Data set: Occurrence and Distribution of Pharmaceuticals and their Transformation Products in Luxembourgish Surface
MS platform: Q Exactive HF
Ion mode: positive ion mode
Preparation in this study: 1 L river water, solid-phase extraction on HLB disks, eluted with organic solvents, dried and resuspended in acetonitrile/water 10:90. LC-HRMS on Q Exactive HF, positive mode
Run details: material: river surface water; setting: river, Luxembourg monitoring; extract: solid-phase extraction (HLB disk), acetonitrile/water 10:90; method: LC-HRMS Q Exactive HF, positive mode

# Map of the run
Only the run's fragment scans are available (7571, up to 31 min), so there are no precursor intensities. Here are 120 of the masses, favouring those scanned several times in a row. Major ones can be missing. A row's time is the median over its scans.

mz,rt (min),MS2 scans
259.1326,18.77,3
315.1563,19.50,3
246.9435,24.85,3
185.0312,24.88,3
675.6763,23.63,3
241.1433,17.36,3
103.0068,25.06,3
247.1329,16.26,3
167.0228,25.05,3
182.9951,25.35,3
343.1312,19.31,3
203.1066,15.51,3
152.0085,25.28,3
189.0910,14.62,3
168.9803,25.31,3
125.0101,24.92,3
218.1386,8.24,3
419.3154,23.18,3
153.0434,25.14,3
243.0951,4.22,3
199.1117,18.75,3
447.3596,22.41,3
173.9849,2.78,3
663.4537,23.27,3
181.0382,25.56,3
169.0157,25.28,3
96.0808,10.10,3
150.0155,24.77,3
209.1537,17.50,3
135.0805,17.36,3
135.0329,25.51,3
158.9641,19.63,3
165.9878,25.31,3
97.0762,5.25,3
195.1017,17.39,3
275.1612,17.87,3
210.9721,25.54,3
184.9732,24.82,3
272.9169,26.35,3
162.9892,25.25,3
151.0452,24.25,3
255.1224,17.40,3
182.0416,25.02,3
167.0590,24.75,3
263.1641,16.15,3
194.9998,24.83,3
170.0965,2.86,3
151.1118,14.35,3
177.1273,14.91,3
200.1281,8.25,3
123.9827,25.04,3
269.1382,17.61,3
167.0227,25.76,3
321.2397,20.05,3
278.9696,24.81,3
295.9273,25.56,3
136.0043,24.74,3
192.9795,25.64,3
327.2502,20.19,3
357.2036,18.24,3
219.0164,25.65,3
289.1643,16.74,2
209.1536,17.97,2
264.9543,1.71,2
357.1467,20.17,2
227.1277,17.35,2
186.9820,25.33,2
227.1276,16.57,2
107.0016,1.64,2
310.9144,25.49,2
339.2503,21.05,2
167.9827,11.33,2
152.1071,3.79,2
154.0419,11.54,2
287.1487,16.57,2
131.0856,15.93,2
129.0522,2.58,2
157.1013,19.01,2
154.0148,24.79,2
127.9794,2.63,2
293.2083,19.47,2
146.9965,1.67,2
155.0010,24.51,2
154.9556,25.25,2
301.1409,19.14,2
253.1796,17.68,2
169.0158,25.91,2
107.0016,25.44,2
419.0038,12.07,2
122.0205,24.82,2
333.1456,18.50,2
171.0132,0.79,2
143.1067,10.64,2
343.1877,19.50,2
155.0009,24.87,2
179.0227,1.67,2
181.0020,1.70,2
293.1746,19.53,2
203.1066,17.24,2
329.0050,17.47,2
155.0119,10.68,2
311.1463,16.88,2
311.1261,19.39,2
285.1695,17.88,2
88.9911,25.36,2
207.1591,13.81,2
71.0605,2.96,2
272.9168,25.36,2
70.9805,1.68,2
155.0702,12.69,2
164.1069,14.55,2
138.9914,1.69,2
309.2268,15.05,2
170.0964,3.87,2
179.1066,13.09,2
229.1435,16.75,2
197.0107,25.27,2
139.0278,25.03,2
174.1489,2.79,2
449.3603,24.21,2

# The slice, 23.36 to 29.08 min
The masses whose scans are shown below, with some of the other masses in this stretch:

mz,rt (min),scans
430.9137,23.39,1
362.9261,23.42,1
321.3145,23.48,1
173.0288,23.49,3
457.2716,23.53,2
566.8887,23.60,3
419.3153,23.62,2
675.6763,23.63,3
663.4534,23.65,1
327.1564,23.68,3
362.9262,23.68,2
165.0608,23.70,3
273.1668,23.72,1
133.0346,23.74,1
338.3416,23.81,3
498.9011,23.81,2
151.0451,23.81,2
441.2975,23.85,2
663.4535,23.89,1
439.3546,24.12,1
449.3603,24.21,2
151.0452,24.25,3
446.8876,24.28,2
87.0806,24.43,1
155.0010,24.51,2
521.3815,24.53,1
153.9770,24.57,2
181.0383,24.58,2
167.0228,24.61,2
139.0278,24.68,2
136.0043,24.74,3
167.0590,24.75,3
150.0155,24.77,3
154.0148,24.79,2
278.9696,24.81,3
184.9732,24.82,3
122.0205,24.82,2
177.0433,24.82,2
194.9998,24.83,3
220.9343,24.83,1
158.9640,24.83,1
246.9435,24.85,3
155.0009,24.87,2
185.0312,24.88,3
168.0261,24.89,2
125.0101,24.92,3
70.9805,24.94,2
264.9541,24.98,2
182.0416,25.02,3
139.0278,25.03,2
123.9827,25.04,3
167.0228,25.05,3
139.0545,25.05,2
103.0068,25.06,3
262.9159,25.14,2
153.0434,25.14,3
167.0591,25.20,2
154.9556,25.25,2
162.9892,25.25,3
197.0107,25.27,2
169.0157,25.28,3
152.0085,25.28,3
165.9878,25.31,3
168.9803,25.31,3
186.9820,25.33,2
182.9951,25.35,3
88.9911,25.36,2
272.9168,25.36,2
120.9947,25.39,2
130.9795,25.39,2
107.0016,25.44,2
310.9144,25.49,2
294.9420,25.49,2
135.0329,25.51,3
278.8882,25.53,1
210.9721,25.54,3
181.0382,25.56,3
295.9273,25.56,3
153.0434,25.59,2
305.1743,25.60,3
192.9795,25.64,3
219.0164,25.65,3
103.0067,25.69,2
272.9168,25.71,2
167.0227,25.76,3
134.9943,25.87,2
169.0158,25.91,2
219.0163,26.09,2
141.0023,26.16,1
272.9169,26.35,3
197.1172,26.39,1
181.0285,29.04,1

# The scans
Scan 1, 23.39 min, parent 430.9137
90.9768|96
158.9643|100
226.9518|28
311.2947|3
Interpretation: Reads as salt cluster ion. Estimated probability 0.84.

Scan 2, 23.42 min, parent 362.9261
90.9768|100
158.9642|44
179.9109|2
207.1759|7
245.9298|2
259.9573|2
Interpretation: Reads as salt cluster ion. Estimated probability 0.65.

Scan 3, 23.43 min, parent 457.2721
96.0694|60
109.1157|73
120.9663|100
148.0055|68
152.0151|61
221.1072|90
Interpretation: Best ion formula, uncertain: C26H42KO4+. This ion alone may not settle the call.

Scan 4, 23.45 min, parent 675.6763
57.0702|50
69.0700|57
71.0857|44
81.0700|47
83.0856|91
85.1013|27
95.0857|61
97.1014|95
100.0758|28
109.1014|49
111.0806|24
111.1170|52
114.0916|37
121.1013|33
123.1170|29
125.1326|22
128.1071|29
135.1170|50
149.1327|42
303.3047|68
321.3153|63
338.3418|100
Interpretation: Ion formula C44H87N2O2+; adduct and structure open. Estimated probability 0.99. Likely class: Fatty Acyls.
Peaks: 338.3418: C22H44NO+; 321.3153: C22H41O+; 303.3047: C22H39+; 149.1327: C11H17+; 135.1170: C10H15+; 128.1071: C7H14NO+; 125.1326: C9H17+; 123.1170: C9H15+; 121.1013: C9H13+; 114.0916: C6H12NO+; 111.1170: C8H15+; 111.0806: C7H11O+; 109.1014: C8H13+; 100.0758: C5H10NO+; 97.1014: C7H13+; 95.0857: C7H11+; 85.1013: C6H13+; 83.0856: C6H11+; 81.0700: C6H9+; 71.0857: C5H11+; 69.0700: C5H9+; 57.0702: C4H9+

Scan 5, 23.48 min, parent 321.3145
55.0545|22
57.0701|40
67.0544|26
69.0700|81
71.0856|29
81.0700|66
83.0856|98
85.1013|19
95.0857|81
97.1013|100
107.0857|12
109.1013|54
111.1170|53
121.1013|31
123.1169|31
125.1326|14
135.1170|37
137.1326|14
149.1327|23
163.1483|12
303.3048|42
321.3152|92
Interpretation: Ion formula C22H41O+; adduct and structure open. Estimated probability 1.00. Likely class: Fatty Acyls.
Peaks: 321.3152: C22H41O+ precursor; 303.3048: C22H39+ (loss of H2O); 163.1483: C12H19+ (loss of C10H22O); 149.1327: C11H17+ (loss of C11H24O); 137.1326: C10H17+ (loss of C12H24O); 135.1170: C10H15+ (loss of C12H26O); 125.1326: C9H17+ (loss of C13H24O); 123.1169: C9H15+ (loss of C13H26O); 121.1013: C9H13+; 111.1170: C8H15+; 109.1013: C8H13+; 107.0857: C8H11+; 97.1013: C7H13+; 95.0857: C7H11+; 85.1013: C6H13+; 83.0856: C6H11+; 81.0700: C6H9+; 71.0856: C5H11+; 69.0700: C5H9+; 67.0544: C5H7+; 57.0701: C4H9+; 55.0545: C4H7+

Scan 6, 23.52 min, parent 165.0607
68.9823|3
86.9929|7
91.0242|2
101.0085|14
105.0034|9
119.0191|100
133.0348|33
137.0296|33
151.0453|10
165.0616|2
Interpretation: Likely magnesium adduct ion: MgC4H13O5+. Estimated probability 0.94.

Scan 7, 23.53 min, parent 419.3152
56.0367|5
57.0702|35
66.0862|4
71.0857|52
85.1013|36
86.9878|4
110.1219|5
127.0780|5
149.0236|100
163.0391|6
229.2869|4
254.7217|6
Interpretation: Candidate ion formulas, none certain: C26H43O4+ 0.74. Top candidate: [M+H]+ of C26H42O4. Assuming C26H43O4+: assigned ions: 163.0391 C9H7O3+, 149.0236 C8H5O3+, 85.1013 C6H13+, 71.0857 C5H11+, 57.0702 C4H9+. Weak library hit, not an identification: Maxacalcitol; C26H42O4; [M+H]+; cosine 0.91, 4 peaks.

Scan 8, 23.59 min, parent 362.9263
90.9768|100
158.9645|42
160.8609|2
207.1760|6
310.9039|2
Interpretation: Reads as salt cluster ion. Estimated probability 0.65.

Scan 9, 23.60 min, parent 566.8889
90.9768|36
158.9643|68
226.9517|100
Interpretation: Reads as salt cluster ion. Estimated probability 0.80.

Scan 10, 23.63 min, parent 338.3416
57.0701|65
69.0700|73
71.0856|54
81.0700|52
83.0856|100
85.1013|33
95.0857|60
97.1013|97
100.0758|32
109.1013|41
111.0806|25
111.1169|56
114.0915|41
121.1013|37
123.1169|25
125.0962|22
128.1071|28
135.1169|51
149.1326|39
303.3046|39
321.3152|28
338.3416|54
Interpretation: Ion formula C22H44NO+; adduct and structure open. Estimated probability 1.00. Likely class: Fatty Acyls. May be an in-source fragment.
Peaks: 338.3416: C22H44NO+ precursor; 321.3152: C22H41O+ (loss of NH3); 303.3046: C22H39+ (loss of H2O + NH3); 149.1326: C11H17+; 135.1169: C10H15+; 128.1071: C7H14NO+; 125.0962: C8H13O+; 123.1169: C9H15+; 121.1013: C9H13+; 114.0915: C6H12NO+; 111.1169: C8H15+; 111.0806: C7H11O+; 109.1013: C8H13+; 100.0758: C5H10NO+; 97.1013: C7H13+; 95.0857: C7H11+; 85.1013: C6H13+; 83.0856: C6H11+; 81.0700: C6H9+; 71.0856: C5H11+; 69.0700: C5H9+; 57.0701: C4H9+

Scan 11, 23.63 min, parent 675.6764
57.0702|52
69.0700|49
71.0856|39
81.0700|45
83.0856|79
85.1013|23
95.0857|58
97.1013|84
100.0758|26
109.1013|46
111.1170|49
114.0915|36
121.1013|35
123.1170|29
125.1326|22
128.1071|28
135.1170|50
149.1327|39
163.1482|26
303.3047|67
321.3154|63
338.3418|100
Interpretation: Ion formula C44H87N2O2+; adduct and structure open. Estimated probability 0.99. Likely class: Fatty Acyls.
Peaks: 338.3418: C22H44NO+; 321.3154: C22H41O+; 303.3047: C22H39+; 163.1482: C12H19+; 149.1327: C11H17+; 135.1170: C10H15+; 128.1071: C7H14NO+; 125.1326: C9H17+; 123.1170: C9H15+; 121.1013: C9H13+; 114.0915: C6H12NO+; 111.1170: C8H15+; 109.1013: C8H13+; 100.0758: C5H10NO+; 97.1013: C7H13+; 95.0857: C7H11+; 85.1013: C6H13+; 83.0856: C6H11+; 81.0700: C6H9+; 71.0856: C5H11+; 69.0700: C5H9+; 57.0702: C4H9+

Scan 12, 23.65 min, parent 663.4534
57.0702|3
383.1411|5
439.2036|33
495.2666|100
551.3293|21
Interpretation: C42H63O4P, seen as [M+H]+. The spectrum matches Tris(2,4-di-tert-butylphenyl)phosphate, CC(C)(C)c1ccc(OP(=O)(Oc2ccc(C(C)(C)C)cc2C(C)(C)C)Oc2ccc(C(C)(C)C)cc2C(C)(C)C)c(C(C)(C)C)c1 (MSI level 2). A positional isomer or stereoisomer could give the same spectrum.
Peaks: 551.3293: C34H48O4P+ (loss of C8H16); 495.2666: C30H40O4P+ (loss of C12H24); 439.2036: C26H32O4P+; 383.1411: C22H24O4P+

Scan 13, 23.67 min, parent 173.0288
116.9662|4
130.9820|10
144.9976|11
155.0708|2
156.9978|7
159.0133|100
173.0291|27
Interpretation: Neutral losses: C2H4 to 144.9976, C3H6 to 130.9820.

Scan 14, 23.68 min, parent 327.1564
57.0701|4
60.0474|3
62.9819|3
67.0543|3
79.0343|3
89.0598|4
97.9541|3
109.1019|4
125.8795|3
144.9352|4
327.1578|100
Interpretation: Best ion formula, uncertain: C18H24NaO4+.

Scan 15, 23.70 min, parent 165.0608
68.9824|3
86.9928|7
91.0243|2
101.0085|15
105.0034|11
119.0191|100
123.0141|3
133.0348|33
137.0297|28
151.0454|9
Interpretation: Likely magnesium adduct ion: MgC4H13O5+. Estimated probability 0.94.

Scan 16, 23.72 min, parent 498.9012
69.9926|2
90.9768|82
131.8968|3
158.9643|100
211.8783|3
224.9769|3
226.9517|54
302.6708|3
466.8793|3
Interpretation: Reads as salt cluster ion. Estimated probability 0.96.

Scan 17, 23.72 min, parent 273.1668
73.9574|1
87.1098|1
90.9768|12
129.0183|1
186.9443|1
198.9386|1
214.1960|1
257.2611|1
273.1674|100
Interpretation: Best ion formula, uncertain: C12H26NaO5+. May be an in-source fragment.

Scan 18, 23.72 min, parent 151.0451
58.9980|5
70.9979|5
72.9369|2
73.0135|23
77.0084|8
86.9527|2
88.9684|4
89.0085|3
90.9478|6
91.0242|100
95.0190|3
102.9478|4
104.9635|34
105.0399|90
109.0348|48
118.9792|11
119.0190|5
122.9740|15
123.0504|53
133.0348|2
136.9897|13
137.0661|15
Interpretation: Neutral losses: CO to 123.0504, C2H2O to 109.0348, CH2O2 to 105.0399, C2H4O2 to 91.0242.

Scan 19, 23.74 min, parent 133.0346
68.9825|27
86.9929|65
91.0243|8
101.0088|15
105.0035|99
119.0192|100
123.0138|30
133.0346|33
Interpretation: Likely magnesium adduct ion: MgC3H9O4+. Estimated probability 0.97.

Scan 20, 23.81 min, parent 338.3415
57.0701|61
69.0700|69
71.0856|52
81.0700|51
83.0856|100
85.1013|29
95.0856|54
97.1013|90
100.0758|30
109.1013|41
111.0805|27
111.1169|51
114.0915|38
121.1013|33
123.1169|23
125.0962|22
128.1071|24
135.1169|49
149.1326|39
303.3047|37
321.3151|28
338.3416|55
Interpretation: Ion formula C22H44NO+; adduct and structure open. Estimated probability 1.00. Likely class: Fatty Acyls. May be an in-source fragment.
Peaks: 338.3416: C22H44NO+ precursor; 321.3151: C22H41O+ (loss of NH3); 303.3047: C22H39+ (loss of H2O + NH3); 149.1326: C11H17+; 135.1169: C10H15+; 128.1071: C7H14NO+; 125.0962: C8H13O+; 123.1169: C9H15+; 121.1013: C9H13+; 114.0915: C6H12NO+; 111.1169: C8H15+; 111.0805: C7H11O+; 109.1013: C8H13+; 100.0758: C5H10NO+; 97.1013: C7H13+; 95.0856: C7H11+; 85.1013: C6H13+; 83.0856: C6H11+; 81.0700: C6H9+; 71.0856: C5H11+; 69.0700: C5H9+; 57.0701: C4H9+

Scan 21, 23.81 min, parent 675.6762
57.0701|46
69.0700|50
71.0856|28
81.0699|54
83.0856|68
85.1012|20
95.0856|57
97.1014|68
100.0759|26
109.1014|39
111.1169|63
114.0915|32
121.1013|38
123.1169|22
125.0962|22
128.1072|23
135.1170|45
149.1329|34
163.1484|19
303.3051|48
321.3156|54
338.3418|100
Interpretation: Ion formula C44H87N2O2+; adduct and structure open. Estimated probability 0.99. Likely class: Fatty Acyls.
Peaks: 338.3418: C22H44NO+; 321.3156: C22H41O+; 303.3051: C22H39+; 163.1484: C12H19+; 149.1329: C11H17+; 135.1170: C10H15+; 128.1072: C7H14NO+; 125.0962: C8H13O+; 123.1169: C9H15+; 121.1013: C9H13+; 114.0915: C6H12NO+; 111.1169: C8H15+; 109.1014: C8H13+; 100.0759: C5H10NO+; 97.1014: C7H13+; 95.0856: C7H11+; 85.1012: C6H13+; 83.0856: C6H11+; 81.0699: C6H9+; 71.0856: C5H11+; 69.0700: C5H9+; 57.0701: C4H9+

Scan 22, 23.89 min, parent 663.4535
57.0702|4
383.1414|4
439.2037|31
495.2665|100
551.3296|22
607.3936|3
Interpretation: Level 2: Tris(2,4-di-tert-butylphenyl)phosphate | C42H63O4P | [M+H]+ | CC(C)(C)c1ccc(OP(=O)(Oc2ccc(C(C)(C)C)cc2C(C)(C)C)Oc2ccc(C(C)(C)C)cc2C(C)(C)C)c(C(C)(C)C)c1 Isomers are not excluded. Class: Organic phosphoric acids and derivatives.
Peaks: 607.3936: C38H56O4P+ (loss of C4H8); 551.3296: C34H48O4P+ (loss of C8H16); 495.2665: C30H40O4P+ (loss of C12H24); 439.2037: C26H32O4P+; 383.1414: C22H24O4P+

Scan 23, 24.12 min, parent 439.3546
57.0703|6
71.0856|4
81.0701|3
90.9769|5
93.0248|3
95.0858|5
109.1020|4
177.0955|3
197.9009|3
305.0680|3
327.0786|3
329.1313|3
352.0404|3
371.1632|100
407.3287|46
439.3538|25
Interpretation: Neutral losses: CH4O to 407.3287. Fragments with one fitting formula: 95.0858 C7H11+, 57.0703 C4H9+.

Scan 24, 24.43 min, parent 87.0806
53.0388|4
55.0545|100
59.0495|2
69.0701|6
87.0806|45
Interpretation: Likely formula C5H10O ([M+H]+, ion C5H11O+). Estimated probability 1.00. Likely class: Organooxygen compounds.
Ranked candidates for C5H10O [M+H]+: Pentanal, CCCCC=O 0.06; 2-Pentanone, CCCC(C)=O 0.05; Isovaleraldehyde, CC(C)CC=O 0.05; not listed 0.84
Peaks: 87.0806: C5H11O+ precursor; 69.0701: C5H9+ (loss of H2O); 55.0545: C4H7+ (loss of CH4O); 53.0388: C4H5+

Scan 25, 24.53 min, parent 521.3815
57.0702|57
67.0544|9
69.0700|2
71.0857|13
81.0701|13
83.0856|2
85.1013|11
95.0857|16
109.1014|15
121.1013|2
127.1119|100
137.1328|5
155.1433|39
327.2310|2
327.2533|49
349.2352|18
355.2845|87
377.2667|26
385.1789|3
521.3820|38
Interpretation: Likely formula C29H54O6 ([M+Na]+, ion C29H54NaO6+). Estimated probability 1.00. Likely class: Glycerolipids.
Peaks: 521.3820: C29H54NaO6+ precursor; 377.2667: C21H38NaO4+ (loss of C8H16O2); 355.2845: C21H39O4+ (loss of C8H15NaO2); 349.2352: C19H34NaO4+ (loss of C10H20O2); 327.2533: C19H35O4+ (loss of C10H19NaO2); 155.1433: C10H19O+; 137.1328: C10H17+; 127.1119: C8H15O+; 109.1014: C8H13+; 95.0857: C7H11+; 85.1013: C6H13+; 81.0701: C6H9+; 71.0857: C5H11+; 67.0544: C5H7+; 57.0702: C4H9+

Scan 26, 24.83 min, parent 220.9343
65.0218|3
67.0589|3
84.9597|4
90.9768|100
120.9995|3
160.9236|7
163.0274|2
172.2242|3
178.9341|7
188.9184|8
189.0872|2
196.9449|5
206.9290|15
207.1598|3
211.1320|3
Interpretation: Reads as inorganic or metal-containing ion. Estimated probability 0.65.

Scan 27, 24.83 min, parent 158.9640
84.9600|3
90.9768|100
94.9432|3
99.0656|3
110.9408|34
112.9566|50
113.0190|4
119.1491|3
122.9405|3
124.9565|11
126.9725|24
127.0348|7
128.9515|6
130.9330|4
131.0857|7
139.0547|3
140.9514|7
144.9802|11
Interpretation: Reads as salt cluster ion. Estimated probability 0.80.

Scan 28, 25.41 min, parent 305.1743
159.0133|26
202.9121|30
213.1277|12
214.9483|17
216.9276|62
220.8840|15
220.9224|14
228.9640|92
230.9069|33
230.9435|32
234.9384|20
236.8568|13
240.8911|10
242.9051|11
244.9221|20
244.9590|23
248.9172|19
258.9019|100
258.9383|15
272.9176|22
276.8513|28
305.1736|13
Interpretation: Unknown.

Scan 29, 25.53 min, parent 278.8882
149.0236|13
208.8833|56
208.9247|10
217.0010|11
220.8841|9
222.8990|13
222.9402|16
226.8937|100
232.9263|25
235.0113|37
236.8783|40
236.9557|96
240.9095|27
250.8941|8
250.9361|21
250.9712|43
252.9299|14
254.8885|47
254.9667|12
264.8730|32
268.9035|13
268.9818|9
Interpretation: Reads as inorganic or metal-containing ion. Estimated probability 0.80.

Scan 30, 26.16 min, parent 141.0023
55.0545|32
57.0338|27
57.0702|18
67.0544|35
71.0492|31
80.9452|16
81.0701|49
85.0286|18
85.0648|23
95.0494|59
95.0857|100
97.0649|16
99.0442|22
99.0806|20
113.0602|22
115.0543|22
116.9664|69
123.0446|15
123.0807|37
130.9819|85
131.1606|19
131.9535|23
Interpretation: Not annotated.

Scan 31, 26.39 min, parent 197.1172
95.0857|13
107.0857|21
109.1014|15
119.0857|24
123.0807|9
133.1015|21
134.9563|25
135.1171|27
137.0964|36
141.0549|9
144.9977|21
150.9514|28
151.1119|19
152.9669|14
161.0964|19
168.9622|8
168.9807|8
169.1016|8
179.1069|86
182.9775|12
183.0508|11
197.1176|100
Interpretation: Likely formula C11H16O3 ([M+H]+, ion C11H17O3+). Estimated probability 0.97.
Ranked candidates for C11H16O3 [M+H]+: Loliolide, CC1(C)CC(O)CC2(C)OC(=O)C=C12 0.24; Pestalafuranone G, CC=CC1=C(CCC(C)O)COC1=O 0.05; CC1C=C(CO)C2(C)COC(=O)C12C 0.03; not listed 0.68
Peaks: 197.1176: C11H17O3+ precursor; 179.1069: C11H15O2+ (loss of H2O); 161.0964: C11H13O+ (loss of 2 H2O); 151.1119: C10H15O+ (loss of CH2O2); 141.0549: C7H9O3+ (loss of C4H8); 137.0964: C9H13O+ (loss of C2H4O2); 135.1171: C10H15+ (loss of CH2O3); 133.1015: C10H13+ (loss of CH2O2 + H2O); 123.0807: C8H11O+ (loss of C3H6O2); 119.0857: C9H11+ (loss of C2H6O3); 109.1014: C8H13+ (loss of C3H4O3); 107.0857: C8H11+ (loss of C3H6O3); 95.0857: C7H11+ (loss of C4H6O3)

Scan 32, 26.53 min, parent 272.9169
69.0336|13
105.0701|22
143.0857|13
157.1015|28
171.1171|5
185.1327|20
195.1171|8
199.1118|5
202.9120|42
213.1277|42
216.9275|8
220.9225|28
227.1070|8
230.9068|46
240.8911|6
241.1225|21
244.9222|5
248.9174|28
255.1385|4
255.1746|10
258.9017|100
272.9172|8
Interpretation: Reads as inorganic or metal-containing ion. A better scan would help confirm this. Estimated probability 0.78.

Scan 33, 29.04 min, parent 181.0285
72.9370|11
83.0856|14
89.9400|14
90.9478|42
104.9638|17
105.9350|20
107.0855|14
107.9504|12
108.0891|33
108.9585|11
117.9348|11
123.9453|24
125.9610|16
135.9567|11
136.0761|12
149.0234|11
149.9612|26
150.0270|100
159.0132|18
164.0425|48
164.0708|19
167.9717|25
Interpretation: Likely iron adduct ion: FeC6H14ONa+. Estimated probability 0.89.

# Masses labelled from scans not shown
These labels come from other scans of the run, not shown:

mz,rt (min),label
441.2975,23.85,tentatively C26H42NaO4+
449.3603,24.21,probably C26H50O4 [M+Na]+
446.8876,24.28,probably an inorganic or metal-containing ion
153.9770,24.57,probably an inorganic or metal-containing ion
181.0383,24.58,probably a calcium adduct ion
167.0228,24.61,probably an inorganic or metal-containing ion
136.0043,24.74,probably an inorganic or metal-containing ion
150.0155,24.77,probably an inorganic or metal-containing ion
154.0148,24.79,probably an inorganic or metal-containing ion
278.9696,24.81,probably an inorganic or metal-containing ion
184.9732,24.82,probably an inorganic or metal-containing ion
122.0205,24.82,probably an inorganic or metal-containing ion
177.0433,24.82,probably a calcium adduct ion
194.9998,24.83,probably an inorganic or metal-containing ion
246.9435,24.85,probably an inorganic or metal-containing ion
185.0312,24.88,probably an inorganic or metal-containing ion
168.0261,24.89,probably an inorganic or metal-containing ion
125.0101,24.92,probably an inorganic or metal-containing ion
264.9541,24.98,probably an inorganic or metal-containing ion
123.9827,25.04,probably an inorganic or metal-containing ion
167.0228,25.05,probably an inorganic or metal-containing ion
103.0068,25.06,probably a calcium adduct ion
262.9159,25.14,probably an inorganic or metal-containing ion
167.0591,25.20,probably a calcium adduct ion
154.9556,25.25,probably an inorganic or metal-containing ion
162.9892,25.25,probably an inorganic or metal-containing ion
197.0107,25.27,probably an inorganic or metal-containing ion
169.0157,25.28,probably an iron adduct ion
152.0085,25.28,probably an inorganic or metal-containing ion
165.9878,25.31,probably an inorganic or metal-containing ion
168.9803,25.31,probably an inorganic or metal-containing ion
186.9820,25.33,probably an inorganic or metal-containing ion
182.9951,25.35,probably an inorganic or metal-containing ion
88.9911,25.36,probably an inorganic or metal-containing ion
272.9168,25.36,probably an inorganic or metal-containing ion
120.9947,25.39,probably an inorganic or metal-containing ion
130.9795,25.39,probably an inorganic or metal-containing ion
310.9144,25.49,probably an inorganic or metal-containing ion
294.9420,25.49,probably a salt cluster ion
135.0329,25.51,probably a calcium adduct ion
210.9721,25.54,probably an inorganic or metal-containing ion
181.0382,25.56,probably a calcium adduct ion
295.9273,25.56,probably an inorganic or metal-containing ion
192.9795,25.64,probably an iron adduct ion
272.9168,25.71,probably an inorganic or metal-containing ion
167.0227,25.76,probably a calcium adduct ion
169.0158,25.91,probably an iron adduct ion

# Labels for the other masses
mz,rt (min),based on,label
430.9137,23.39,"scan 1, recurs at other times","probably a salt cluster ion (perhaps background, or a peak's tail)"
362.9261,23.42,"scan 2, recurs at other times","probably a salt cluster ion (perhaps background, or a peak's tail)"
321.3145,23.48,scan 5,C22H41O+
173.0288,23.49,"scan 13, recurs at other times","unknown (perhaps background, or a peak's tail)"
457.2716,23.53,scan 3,tentatively C26H42KO4+
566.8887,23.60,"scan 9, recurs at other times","probably a salt cluster ion (perhaps background, or a peak's tail)"
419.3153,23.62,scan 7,unknown
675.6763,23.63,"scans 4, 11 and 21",C44H87N2O2+
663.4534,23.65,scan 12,"putatively Tris(2,4-di-tert-butylphenyl)phosphate, C42H63O4P [M+H]+, usually a lab contaminant"
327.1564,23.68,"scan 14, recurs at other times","tentatively C18H24NaO4+ (perhaps background, or a peak's tail)"
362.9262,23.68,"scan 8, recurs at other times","probably a salt cluster ion (perhaps background, or a peak's tail)"
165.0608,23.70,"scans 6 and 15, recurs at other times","probably a magnesium adduct ion (perhaps background, or a peak's tail)"
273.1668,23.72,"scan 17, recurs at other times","tentatively C12H26NaO5+ (perhaps background, or a peak's tail)"
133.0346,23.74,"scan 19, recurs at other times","probably a magnesium adduct ion (perhaps background, or a peak's tail)"
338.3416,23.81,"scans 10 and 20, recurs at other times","C22H44NO+ (perhaps background, or a peak's tail)"
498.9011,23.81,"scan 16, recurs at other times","probably a salt cluster ion (perhaps background, or a peak's tail)"
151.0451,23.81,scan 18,unknown
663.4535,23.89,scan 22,"putatively Tris(2,4-di-tert-butylphenyl)phosphate, C42H63O4P [M+H]+, usually a lab contaminant"
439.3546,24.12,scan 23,unknown
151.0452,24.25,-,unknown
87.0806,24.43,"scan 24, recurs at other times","probably C5H10O [M+H]+ (perhaps background, or a peak's tail)"
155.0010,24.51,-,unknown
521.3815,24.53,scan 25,probably C29H54O6 [M+Na]+
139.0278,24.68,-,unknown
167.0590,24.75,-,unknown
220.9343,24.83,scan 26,probably an inorganic or metal-containing ion
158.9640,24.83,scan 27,probably a salt cluster ion
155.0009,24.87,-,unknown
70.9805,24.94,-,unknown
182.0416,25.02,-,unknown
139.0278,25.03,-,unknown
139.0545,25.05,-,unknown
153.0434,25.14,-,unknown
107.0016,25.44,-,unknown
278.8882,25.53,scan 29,probably an inorganic or metal-containing ion
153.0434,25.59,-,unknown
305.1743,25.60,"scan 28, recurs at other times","unknown (perhaps background, or a peak's tail)"
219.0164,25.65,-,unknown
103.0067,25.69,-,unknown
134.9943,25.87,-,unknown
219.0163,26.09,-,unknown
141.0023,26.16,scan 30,unknown
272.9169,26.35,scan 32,probably an inorganic or metal-containing ion
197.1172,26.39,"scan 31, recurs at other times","probably C11H16O3 [M+H]+ (perhaps background, or a peak's tail)"
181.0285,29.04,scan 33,probably an iron adduct ion